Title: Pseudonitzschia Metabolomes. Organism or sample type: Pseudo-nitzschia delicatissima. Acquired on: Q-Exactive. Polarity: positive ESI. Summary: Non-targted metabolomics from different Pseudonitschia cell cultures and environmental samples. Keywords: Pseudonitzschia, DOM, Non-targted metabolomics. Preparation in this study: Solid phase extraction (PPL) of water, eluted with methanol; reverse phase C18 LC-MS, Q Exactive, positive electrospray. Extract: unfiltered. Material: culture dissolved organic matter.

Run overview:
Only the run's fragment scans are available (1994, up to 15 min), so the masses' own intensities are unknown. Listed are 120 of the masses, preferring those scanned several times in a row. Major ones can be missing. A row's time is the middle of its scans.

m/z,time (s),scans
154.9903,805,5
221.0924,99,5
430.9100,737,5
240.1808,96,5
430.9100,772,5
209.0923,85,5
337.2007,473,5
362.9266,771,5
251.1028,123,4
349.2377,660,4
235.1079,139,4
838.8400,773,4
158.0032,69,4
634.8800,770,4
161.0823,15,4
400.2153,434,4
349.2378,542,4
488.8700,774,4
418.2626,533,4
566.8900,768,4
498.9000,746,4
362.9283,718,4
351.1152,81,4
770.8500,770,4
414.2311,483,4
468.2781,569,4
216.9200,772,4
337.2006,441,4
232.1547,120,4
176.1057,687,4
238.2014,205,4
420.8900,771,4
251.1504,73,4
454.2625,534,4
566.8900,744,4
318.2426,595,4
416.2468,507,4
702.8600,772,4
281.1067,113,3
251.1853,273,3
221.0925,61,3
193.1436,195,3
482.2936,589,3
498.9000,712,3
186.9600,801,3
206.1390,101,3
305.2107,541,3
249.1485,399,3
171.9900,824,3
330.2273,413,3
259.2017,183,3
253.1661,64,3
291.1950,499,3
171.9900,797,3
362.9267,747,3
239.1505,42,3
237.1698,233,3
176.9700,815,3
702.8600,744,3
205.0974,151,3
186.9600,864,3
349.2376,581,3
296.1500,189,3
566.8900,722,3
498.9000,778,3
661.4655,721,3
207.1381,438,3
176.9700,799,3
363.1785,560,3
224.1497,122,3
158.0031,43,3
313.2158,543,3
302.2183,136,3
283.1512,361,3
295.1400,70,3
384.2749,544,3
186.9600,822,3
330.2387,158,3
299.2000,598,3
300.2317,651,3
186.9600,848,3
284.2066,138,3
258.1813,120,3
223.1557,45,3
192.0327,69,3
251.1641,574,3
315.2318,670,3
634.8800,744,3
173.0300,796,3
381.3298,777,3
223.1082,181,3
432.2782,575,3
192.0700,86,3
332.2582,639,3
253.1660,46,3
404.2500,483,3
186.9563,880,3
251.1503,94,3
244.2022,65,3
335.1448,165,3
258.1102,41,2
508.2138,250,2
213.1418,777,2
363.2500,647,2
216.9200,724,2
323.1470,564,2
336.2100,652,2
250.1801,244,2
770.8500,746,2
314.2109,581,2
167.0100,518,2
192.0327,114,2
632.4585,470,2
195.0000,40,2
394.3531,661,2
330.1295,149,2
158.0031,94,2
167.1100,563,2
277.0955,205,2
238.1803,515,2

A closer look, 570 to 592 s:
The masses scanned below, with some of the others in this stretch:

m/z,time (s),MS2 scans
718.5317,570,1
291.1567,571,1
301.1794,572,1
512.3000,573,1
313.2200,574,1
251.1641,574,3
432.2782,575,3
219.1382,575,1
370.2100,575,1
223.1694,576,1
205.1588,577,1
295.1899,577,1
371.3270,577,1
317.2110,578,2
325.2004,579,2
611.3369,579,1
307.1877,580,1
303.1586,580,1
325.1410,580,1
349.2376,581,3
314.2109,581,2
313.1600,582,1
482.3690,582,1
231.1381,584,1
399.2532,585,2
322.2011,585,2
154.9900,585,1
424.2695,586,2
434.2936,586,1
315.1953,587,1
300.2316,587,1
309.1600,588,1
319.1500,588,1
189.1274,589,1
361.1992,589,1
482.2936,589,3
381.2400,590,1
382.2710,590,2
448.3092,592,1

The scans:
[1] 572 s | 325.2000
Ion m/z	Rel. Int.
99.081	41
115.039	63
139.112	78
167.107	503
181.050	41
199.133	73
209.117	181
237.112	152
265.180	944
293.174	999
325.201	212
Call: Likely formula C18H28O5 ([M+H]+, ion C18H29O5+).
Peak formulas, by exact mass:
  99.081 C6H11O+
  115.039 C5H7O3+
  139.112 C9H15O+
  167.107 C10H15O2+
  181.050 C9H9O4+
  199.133 C11H19O3+
  209.117 C12H17O3+
  237.112 C13H17O4+ loss of C5H12O
  265.180 C16H25O3+ loss of C2H4O2
  293.174 C17H25O4+ loss of CH4O
  325.201 C18H29O5+ precursor

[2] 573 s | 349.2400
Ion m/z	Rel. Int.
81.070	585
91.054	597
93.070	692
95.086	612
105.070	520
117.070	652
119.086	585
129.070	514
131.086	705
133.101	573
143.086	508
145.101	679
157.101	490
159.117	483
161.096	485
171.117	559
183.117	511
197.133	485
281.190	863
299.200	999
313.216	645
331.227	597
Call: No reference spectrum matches. No formula scored well. Small ions: 171.117 C13H15+, 159.117 C12H15+, 157.101 C12H13+, 145.101 C11H13+, 143.086 C11H11+, 133.101 C10H13+, 131.086 C10H11+, 129.070 C10H9+, 119.086 C9H11+, 117.070 C9H9+, 105.070 C8H9+, 95.086 C7H11+, 93.070 C7H9+, 91.054 C7H7+, 81.070 C6H9+. Commonly read as 91.054 (benzyl or tropylium), though other structures fit.

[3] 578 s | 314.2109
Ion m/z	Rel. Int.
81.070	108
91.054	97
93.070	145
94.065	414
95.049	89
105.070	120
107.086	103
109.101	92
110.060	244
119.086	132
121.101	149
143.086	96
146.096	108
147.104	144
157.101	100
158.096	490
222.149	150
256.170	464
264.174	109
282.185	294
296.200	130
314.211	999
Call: Best ion formula, uncertain: C20H28NO2+. Another ion of the same compound would help confirm this.
Peak formulas, by exact mass:
  81.070 C6H9+
  91.054 C7H7+
  93.070 C7H9+
  94.065 C6H8N+
  95.049 C6H7O+
  105.070 C8H9+
  107.086 C8H11+
  109.101 C8H13+
  110.060 C6H8NO+
  119.086 C9H11+
  121.101 C9H13+
  143.086 C11H11+
  146.096 C10H12N+
  147.104 C10H13N+•
  157.101 C12H13+
  158.096 C11H12N+
  222.149 C13H20NO2+ loss of C7H8
  256.170 C17H22NO+ loss of C3H6O
  264.174 C19H22N+
  282.185 C19H24NO+ loss of CH4O
  296.200 C20H26NO+ loss of H2O
  314.211 C20H28NO2+ precursor

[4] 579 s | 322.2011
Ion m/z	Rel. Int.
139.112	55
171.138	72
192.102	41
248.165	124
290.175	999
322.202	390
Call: Composition C18H28NO4+; not identified further.
Peak formulas, by exact mass:
  139.112 C9H15O+
  171.138 C10H19O2+
  192.102 C11H14NO2+
  248.165 C15H22NO2+ loss of C3H6O2
  290.175 C17H24NO3+ loss of CH4O
  322.202 C18H28NO4+ precursor

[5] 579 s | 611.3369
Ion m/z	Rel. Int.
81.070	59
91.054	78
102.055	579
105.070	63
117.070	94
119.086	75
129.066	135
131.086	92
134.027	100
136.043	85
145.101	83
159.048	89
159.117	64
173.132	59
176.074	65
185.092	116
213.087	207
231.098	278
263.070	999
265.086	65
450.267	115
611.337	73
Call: Best ion formula, uncertain: C31H51N2O8S+.
Peak formulas, by exact mass:
  81.070 C6H9+
  91.054 C7H7+
  102.055 C4H8NO2+
  105.070 C8H9+
  117.070 C9H9+
  119.086 C9H11+
  129.066 C5H9N2O2+
  131.086 C10H11+
  134.027 C4H8NO2S+
  136.043 C4H10NO2S+
  145.101 C11H13+
  159.048 C7H11O2S+
  159.117 C12H15+
  173.132 C13H17+
  176.074 C7H14NO2S+
  185.092 C8H13N2O3+
  213.087 C9H13N2O4+
  231.098 C9H15N2O5+
  450.267 C25H40NO4S+
  611.337 C31H51N2O8S+ precursor

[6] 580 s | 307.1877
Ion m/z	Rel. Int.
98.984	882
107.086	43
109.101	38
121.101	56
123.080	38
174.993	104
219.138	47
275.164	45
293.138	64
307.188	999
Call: Composition C16H28NaO4+; not identified further. Another ion of the same compound would help confirm this.
Peak formulas, by exact mass:
  107.086 C8H11+
  109.101 C8H13+
  121.101 C9H13+
  123.080 C8H11O+
  219.138 C14H19O2+
  307.188 C16H28NaO4+ precursor

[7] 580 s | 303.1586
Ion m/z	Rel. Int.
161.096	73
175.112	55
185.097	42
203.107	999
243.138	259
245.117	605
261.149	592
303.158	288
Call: Composition C18H23O4+; not identified further.
Peak formulas, by exact mass:
  161.096 C11H13O+
  175.112 C12H15O+
  185.097 C13H13O+
  203.107 C13H15O2+
  243.138 C16H19O2+ loss of C2H4O2
  245.117 C15H17O3+ loss of C3H6O
  261.149 C16H21O3+ loss of C2H2O
  303.158 C18H23O4+ precursor

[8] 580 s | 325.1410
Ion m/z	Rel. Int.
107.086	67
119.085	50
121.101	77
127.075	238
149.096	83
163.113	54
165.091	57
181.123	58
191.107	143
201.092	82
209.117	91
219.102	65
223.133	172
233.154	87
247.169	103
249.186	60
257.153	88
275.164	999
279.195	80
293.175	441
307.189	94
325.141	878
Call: Composition C18H22NaO4+; not identified further. Another ion of the same compound would help confirm this.

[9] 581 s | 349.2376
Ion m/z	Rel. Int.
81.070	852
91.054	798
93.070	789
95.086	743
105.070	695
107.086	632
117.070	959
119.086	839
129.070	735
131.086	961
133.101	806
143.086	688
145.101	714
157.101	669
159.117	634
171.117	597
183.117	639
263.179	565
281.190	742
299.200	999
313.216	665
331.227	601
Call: Likely formula C21H32O4 ([M+H]+, ion C21H33O4+).
Peak formulas, by exact mass:
  81.070 C6H9+
  91.054 C7H7+
  93.070 C7H9+
  95.086 C7H11+
  105.070 C8H9+
  107.086 C8H11+
  117.070 C9H9+
  119.086 C9H11+
  129.070 C10H9+
  131.086 C10H11+
  133.101 C10H13+
  143.086 C11H11+
  145.101 C11H13+
  157.101 C12H13+
  159.117 C12H15+
  171.117 C13H15+
  183.117 C14H15+
  263.179 C20H23+
  281.190 C20H25O+
  299.200 C20H27O2+
  313.216 C21H29O2+ loss of 2 H2O
  331.227 C21H31O3+ loss of H2O

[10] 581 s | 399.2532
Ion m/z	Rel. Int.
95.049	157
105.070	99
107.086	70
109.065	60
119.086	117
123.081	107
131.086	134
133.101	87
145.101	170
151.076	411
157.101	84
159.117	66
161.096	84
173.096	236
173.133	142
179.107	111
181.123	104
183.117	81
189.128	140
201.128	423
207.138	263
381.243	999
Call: Composition C25H35O4+; not identified further.
Peak formulas, by exact mass:
  95.049 C6H7O+
  105.070 C8H9+
  107.086 C8H11+
  109.065 C7H9O+
  119.086 C9H11+
  123.081 C8H11O+
  131.086 C10H11+
  133.101 C10H13+
  145.101 C11H13+
  151.076 C9H11O2+
  157.101 C12H13+
  159.117 C12H15+
  161.096 C11H13O+
  173.096 C12H13O+
  173.133 C13H17+
  179.107 C11H15O2+
  181.123 C11H17O2+
  183.117 C14H15+
  189.128 C13H17O+
  201.128 C14H17O+
  207.138 C13H19O2+
  381.243 C25H33O3+ loss of H2O

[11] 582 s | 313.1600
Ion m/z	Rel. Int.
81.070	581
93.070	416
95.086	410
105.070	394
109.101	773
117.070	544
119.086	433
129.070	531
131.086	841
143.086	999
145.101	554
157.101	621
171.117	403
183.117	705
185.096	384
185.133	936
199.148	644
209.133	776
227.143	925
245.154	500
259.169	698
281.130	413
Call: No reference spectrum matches. Formula candidates: C23H21O+, score 0.09. Small ions: 171.117 C13H15+, 145.101 C11H13+, 143.086 C11H11+, 131.086 C10H11+, 129.070 C10H9+, 119.086 C9H11+, 117.070 C9H9+, 109.101 C8H13+, 105.070 C8H9+, 95.086 C7H11+, 93.070 C7H9+, 81.070 C6H9+.

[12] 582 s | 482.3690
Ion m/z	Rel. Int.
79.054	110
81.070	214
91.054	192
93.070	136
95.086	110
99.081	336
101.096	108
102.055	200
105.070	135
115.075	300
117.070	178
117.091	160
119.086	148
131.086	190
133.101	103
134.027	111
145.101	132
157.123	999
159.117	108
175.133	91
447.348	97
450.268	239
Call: Likely formula C24H48O8 ([M+NH4]+, ion C24H52NO8+).
Peak formulas, by exact mass:
  79.054 C6H7+
  81.070 C6H9+
  91.054 C7H7+
  93.070 C7H9+
  95.086 C7H11+
  99.081 C6H11O+
  101.096 C6H13O+
  105.070 C8H9+
  115.075 C6H11O2+
  117.070 C9H9+
  117.091 C6H13O2+
  119.086 C9H11+
  131.086 C10H11+
  133.101 C10H13+
  145.101 C11H13+
  157.123 C9H17O2+
  159.117 C12H15+
  175.133 C9H19O3+

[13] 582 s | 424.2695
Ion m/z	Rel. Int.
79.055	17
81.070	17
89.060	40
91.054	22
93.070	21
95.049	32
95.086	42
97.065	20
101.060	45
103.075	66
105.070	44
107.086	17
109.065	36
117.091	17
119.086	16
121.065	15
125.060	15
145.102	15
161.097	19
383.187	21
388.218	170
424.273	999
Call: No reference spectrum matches. No formula scored well. Small ions: 145.102 C11H13+, 119.086 C9H11+, 117.091 C6H13O2+, 109.065 C7H9O+, 107.086 C8H11+, 105.070 C8H9+, 103.075 C5H11O2+, 101.060 C5H9O2+, 97.065 C6H9O+, 95.086 C7H11+, 95.049 C6H7O+, 93.070 C7H9+, 91.054 C7H7+, 89.060 C4H9O2+, 81.070 C6H9+, 79.055 C6H7+. Commonly read as 89.060 (polyethylene glycol unit), though other structures fit.

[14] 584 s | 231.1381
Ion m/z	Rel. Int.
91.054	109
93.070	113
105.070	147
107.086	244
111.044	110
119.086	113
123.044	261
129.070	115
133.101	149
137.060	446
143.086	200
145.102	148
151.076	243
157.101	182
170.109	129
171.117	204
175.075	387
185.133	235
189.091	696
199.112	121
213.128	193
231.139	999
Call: Composition C15H19O2+; not identified further.
Peak formulas, by exact mass:
  91.054 C7H7+
  93.070 C7H9+
  105.070 C8H9+
  107.086 C8H11+
  111.044 C6H7O2+
  119.086 C9H11+
  123.044 C7H7O2+
  129.070 C10H9+
  133.101 C10H13+ loss of C5H6O2
  137.060 C8H9O2+ loss of C7H10
  143.086 C11H11+ loss of C4H8O2
  145.102 C11H13+ loss of C4H6O2
  151.076 C9H11O2+ loss of C6H8
  157.101 C12H13+ loss of C3H6O2
  170.109 C13H14+•
  171.117 C13H15+ loss of C2H4O2
  175.075 C11H11O2+ loss of C4H8
  185.133 C14H17+ loss of CH2O2
  189.091 C12H13O2+ loss of C3H6
  199.112 C14H15O+ loss of CH4O
  213.128 C15H17O+ loss of H2O
  231.139 C15H19O2+ precursor

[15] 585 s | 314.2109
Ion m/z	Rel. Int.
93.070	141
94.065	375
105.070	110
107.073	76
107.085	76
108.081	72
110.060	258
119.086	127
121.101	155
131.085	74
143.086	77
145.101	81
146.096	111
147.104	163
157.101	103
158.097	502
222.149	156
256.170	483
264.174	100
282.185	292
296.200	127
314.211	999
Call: Best ion formula, uncertain: C20H28NO2+. Another ion of the same compound would help confirm this.
Peak formulas, by exact mass:
  93.070 C7H9+
  94.065 C6H8N+
  105.070 C8H9+
  107.073 C7H9N+•
  107.085 C8H11+
  108.081 C7H10N+
  110.060 C6H8NO+
  119.086 C9H11+
  121.101 C9H13+
  131.085 C10H11+
  143.086 C11H11+
  145.101 C11H13+
  146.096 C10H12N+
  147.104 C10H13N+•
  157.101 C12H13+
  158.097 C11H12N+
  222.149 C13H20NO2+ loss of C7H8
  256.170 C17H22NO+ loss of C3H6O
  264.174 C19H22N+
  282.185 C19H24NO+ loss of CH4O
  296.200 C20H26NO+ loss of H2O
  314.211 C20H28NO2+ precursor

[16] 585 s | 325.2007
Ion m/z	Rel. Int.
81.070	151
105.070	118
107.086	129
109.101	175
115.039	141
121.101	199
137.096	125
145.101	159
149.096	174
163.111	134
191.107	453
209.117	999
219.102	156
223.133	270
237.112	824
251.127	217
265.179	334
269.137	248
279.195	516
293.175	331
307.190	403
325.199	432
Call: Composition C18H29O5+; not identified further.
Peak formulas, by exact mass:
  81.070 C6H9+
  105.070 C8H9+
  107.086 C8H11+
  109.101 C8H13+
  115.039 C5H7O3+
  121.101 C9H13+
  137.096 C9H13O+
  145.101 C11H13+
  149.096 C10H13O+
  163.111 C11H15O+
  191.107 C12H15O2+
  209.117 C12H17O3+
  223.133 C13H19O3+
  237.112 C13H17O4+ loss of C5H12O
  251.127 C14H19O4+ loss of C4H10O
  265.179 C16H25O3+ loss of C2H4O2
  279.195 C17H27O3+ loss of CH2O2
  293.175 C17H25O4+ loss of CH4O
  307.190 C18H27O4+ loss of H2O
  325.199 C18H29O5+ precursor

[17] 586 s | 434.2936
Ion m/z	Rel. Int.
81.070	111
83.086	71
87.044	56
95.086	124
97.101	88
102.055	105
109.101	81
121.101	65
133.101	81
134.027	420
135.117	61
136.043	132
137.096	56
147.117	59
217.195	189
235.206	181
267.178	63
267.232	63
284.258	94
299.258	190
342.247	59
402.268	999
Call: Likely formula C22H43NO5S ([M+H]+, ion C22H44NO5S+).
Peak formulas, by exact mass:
  81.070 C6H9+
  83.086 C6H11+
  87.044 C4H7O2+
  95.086 C7H11+
  97.101 C7H13+
  102.055 C4H8NO2+
  109.101 C8H13+
  121.101 C9H13+
  133.101 C10H13+
  134.027 C4H8NO2S+
  135.117 C10H15+
  136.043 C4H10NO2S+
  137.096 C9H13O+
  147.117 C11H15+
  217.195 C16H25+
  235.206 C16H27O+
  267.232 C17H31O2+
  284.258 C17H34NO2+
  299.258 C18H35O3+
  342.247 C19H36NO2S+ loss of C3H8O3
  402.268 C21H40NO4S+ loss of CH4O

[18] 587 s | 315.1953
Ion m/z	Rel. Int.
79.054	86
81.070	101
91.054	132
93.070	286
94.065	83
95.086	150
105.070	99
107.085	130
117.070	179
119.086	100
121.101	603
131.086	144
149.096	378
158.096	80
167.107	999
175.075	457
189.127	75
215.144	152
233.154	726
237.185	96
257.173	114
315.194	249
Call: Composition C20H27O3+; not identified further.
Peak formulas, by exact mass:
  79.054 C6H7+
  81.070 C6H9+
  91.054 C7H7+
  93.070 C7H9+
  95.086 C7H11+
  105.070 C8H9+
  107.085 C8H11+
  117.070 C9H9+
  119.086 C9H11+
  121.101 C9H13+
  131.086 C10H11+
  149.096 C10H13O+
  167.107 C10H15O2+
  175.075 C11H11O2+
  189.127 C13H17O+
  215.144 C15H19O+
  233.154 C15H21O2+ loss of C5H6O
  315.194 C20H27O3+ precursor

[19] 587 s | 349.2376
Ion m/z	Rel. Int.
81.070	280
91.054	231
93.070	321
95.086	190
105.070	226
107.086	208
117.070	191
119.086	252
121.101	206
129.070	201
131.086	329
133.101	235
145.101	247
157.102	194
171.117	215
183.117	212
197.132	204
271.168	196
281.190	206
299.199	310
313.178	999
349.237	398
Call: Composition C21H33O4+; not identified further.
Peak formulas, by exact mass:
  81.070 C6H9+
  91.054 C7H7+
  93.070 C7H9+
  95.086 C7H11+
  105.070 C8H9+
  107.086 C8H11+
  117.070 C9H9+
  119.086 C9H11+
  121.101 C9H13+
  129.070 C10H9+
  131.086 C10H11+
  133.101 C10H13+
  145.101 C11H13+
  157.102 C12H13+
  171.117 C13H15+
  183.117 C14H15+
  281.190 C20H25O+
  349.237 C21H33O4+ precursor

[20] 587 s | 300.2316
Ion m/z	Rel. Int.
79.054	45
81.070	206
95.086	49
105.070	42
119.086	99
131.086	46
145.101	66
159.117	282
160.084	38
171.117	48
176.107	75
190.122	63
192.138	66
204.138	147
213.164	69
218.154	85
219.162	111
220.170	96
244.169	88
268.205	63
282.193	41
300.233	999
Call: Composition C20H30NO+; not identified further.
Peak formulas, by exact mass:
  79.054 C6H7+
  81.070 C6H9+
  95.086 C7H11+
  105.070 C8H9+
  119.086 C9H11+
  131.086 C10H11+
  145.101 C11H13+
  159.117 C12H15+
  171.117 C13H15+
  176.107 C11H14NO+
  190.122 C12H16NO+
  192.138 C12H18NO+
  204.138 C13H18NO+ loss of C7H12
  213.164 C16H21+ loss of C4H9NO
  218.154 C14H20NO+ loss of C6H10
  219.162 C14H21NO+•
  220.170 C14H22NO+ loss of C6H8
  244.169 C16H22NO+ loss of C4H8
  300.233 C20H30NO+ precursor

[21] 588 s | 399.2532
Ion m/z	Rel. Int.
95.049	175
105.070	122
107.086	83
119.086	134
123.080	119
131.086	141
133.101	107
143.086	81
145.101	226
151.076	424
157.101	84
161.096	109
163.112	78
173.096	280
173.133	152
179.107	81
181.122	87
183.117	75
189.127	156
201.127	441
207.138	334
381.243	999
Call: Composition C25H35O4+; not identified further.
Peak formulas, by exact mass:
  95.049 C6H7O+
  105.070 C8H9+
  107.086 C8H11+
  119.086 C9H11+
  123.080 C8H11O+
  131.086 C10H11+
  133.101 C10H13+
  143.086 C11H11+
  145.101 C11H13+
  151.076 C9H11O2+
  157.101 C12H13+
  161.096 C11H13O+
  163.112 C11H15O+
  173.096 C12H13O+
  173.133 C13H17+
  179.107 C11H15O2+
  181.122 C11H17O2+
  183.117 C14H15+
  189.127 C13H17O+
  201.127 C14H17O+
  207.138 C13H19O2+
  381.243 C25H33O3+ loss of H2O

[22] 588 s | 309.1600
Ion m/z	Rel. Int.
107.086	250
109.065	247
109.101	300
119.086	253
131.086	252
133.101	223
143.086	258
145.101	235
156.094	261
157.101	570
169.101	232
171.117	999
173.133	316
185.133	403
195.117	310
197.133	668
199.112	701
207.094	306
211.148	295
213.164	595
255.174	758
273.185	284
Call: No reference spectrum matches. No formula scored well. Small ions: 173.133 C13H17+, 171.117 C13H15+, 169.101 C13H13+, 157.101 C12H13+, 145.101 C11H13+, 143.086 C11H11+, 133.101 C10H13+, 131.086 C10H11+, 119.086 C9H11+, 109.101 C8H13+, 109.065 C7H9O+, 107.086 C8H11+.

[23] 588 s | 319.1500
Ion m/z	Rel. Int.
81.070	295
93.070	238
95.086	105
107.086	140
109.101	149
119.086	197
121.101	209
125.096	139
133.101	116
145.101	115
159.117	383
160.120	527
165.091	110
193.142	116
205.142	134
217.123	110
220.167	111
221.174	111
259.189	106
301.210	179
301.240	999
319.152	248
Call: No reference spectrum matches. No formula scored well. Mass differences fit H3PO4 to 221.174. Small ions: 159.117 C12H15+, 145.101 C11H13+, 133.101 C10H13+, 125.096 C8H13O+, 121.101 C9H13+, 119.086 C9H11+, 109.101 C8H13+, 107.086 C8H11+, 95.086 C7H11+, 93.070 C7H9+, 81.070 C6H9+.

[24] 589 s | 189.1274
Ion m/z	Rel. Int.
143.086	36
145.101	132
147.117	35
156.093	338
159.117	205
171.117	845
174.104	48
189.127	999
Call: Composition C13H17O+; not identified further.
Peak formulas, by exact mass:
  143.086 C11H11+ loss of C2H6O
  145.101 C11H13+ loss of C2H4O
  147.117 C11H15+ loss of C2H2O
  156.093 C12H12+•
  159.117 C12H15+ loss of CH2O
  171.117 C13H15+ loss of H2O
  189.127 C13H17O+ precursor

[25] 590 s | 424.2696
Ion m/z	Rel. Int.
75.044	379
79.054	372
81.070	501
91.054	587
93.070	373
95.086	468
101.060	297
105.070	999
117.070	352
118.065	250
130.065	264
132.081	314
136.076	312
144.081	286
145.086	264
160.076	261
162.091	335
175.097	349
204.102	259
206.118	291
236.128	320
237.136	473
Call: Likely formula C23H37NO6 ([M+H]+, ion C23H38NO6+).
Peak formulas, by exact mass:
  75.044 C3H7O2+
  79.054 C6H7+
  81.070 C6H9+
  91.054 C7H7+
  93.070 C7H9+
  95.086 C7H11+
  101.060 C5H9O2+
  105.070 C8H9+
  117.070 C9H9+
  118.065 C8H8N+
  130.065 C9H8N+
  132.081 C9H10N+
  136.076 C8H10NO+
  144.081 C10H10N+
  145.086 C7H13O3+
  160.076 C10H10NO+
  162.091 C10H12NO+
  175.097 C8H15O4+
  204.102 C12H14NO2+
  206.118 C12H16NO2+
  236.128 C13H18NO3+
  237.136 C13H19NO3+•

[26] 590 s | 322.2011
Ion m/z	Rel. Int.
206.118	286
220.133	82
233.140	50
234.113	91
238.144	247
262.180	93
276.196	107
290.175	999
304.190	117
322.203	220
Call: Likely formula C18H27NO4 ([M+H]+, ion C18H28NO4+).
Peak formulas, by exact mass:
  206.118 C12H16NO2+
  220.133 C13H18NO2+
  234.113 C13H16NO3+ loss of C5H12O
  238.144 C13H20NO3+ loss of C5H8O
  262.180 C16H24NO2+ loss of C2H4O2
  276.196 C17H26NO2+ loss of CH2O2
  290.175 C17H24NO3+ loss of CH4O
  304.190 C18H26NO3+ loss of H2O
  322.203 C18H28NO4+ precursor
Chance of each structure for C18H27NO4 [M+H]+:
  CCCC(=C1C(=O)CC(C)(C)C(C(=O)OC)C1=O)N1CCCC1, p=0.33
  CCCC(=O)C1=C(N2CCCC2)CC(C)(C)C(C(=O)OC)C1=O, p=0.08
  something else, p=0.59

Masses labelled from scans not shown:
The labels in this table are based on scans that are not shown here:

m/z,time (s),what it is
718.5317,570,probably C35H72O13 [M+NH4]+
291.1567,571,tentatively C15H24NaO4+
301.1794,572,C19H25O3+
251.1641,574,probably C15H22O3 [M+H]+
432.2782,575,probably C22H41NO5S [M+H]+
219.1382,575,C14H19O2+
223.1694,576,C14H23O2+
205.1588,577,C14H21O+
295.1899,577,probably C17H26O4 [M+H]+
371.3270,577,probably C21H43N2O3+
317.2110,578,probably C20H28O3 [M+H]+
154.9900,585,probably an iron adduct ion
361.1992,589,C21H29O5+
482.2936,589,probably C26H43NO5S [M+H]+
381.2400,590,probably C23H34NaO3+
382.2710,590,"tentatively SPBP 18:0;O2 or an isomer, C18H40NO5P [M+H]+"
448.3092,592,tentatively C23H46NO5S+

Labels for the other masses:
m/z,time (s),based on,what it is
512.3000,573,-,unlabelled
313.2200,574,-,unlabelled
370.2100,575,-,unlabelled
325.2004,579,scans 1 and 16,probably C18H28O5 [M+H]+
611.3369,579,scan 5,tentatively C31H51N2O8S+
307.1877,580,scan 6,probably C16H28NaO4+
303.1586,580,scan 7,C18H23O4+
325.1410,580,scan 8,probably C18H22NaO4+
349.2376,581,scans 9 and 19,probably C21H32O4 [M+H]+
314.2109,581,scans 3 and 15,tentatively C20H28NO2+
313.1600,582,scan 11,unlabelled
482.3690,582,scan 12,probably C24H48O8 [M+NH4]+
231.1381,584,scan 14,C15H19O2+
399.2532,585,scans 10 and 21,C25H35O4+
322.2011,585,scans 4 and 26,probably C18H27NO4 [M+H]+
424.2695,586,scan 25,probably C23H37NO6 [M+H]+
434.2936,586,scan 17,probably C22H43NO5S [M+H]+
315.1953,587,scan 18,C20H27O3+
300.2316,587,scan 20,C20H30NO+
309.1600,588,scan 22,unlabelled
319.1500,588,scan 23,unlabelled
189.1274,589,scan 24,C13H17O+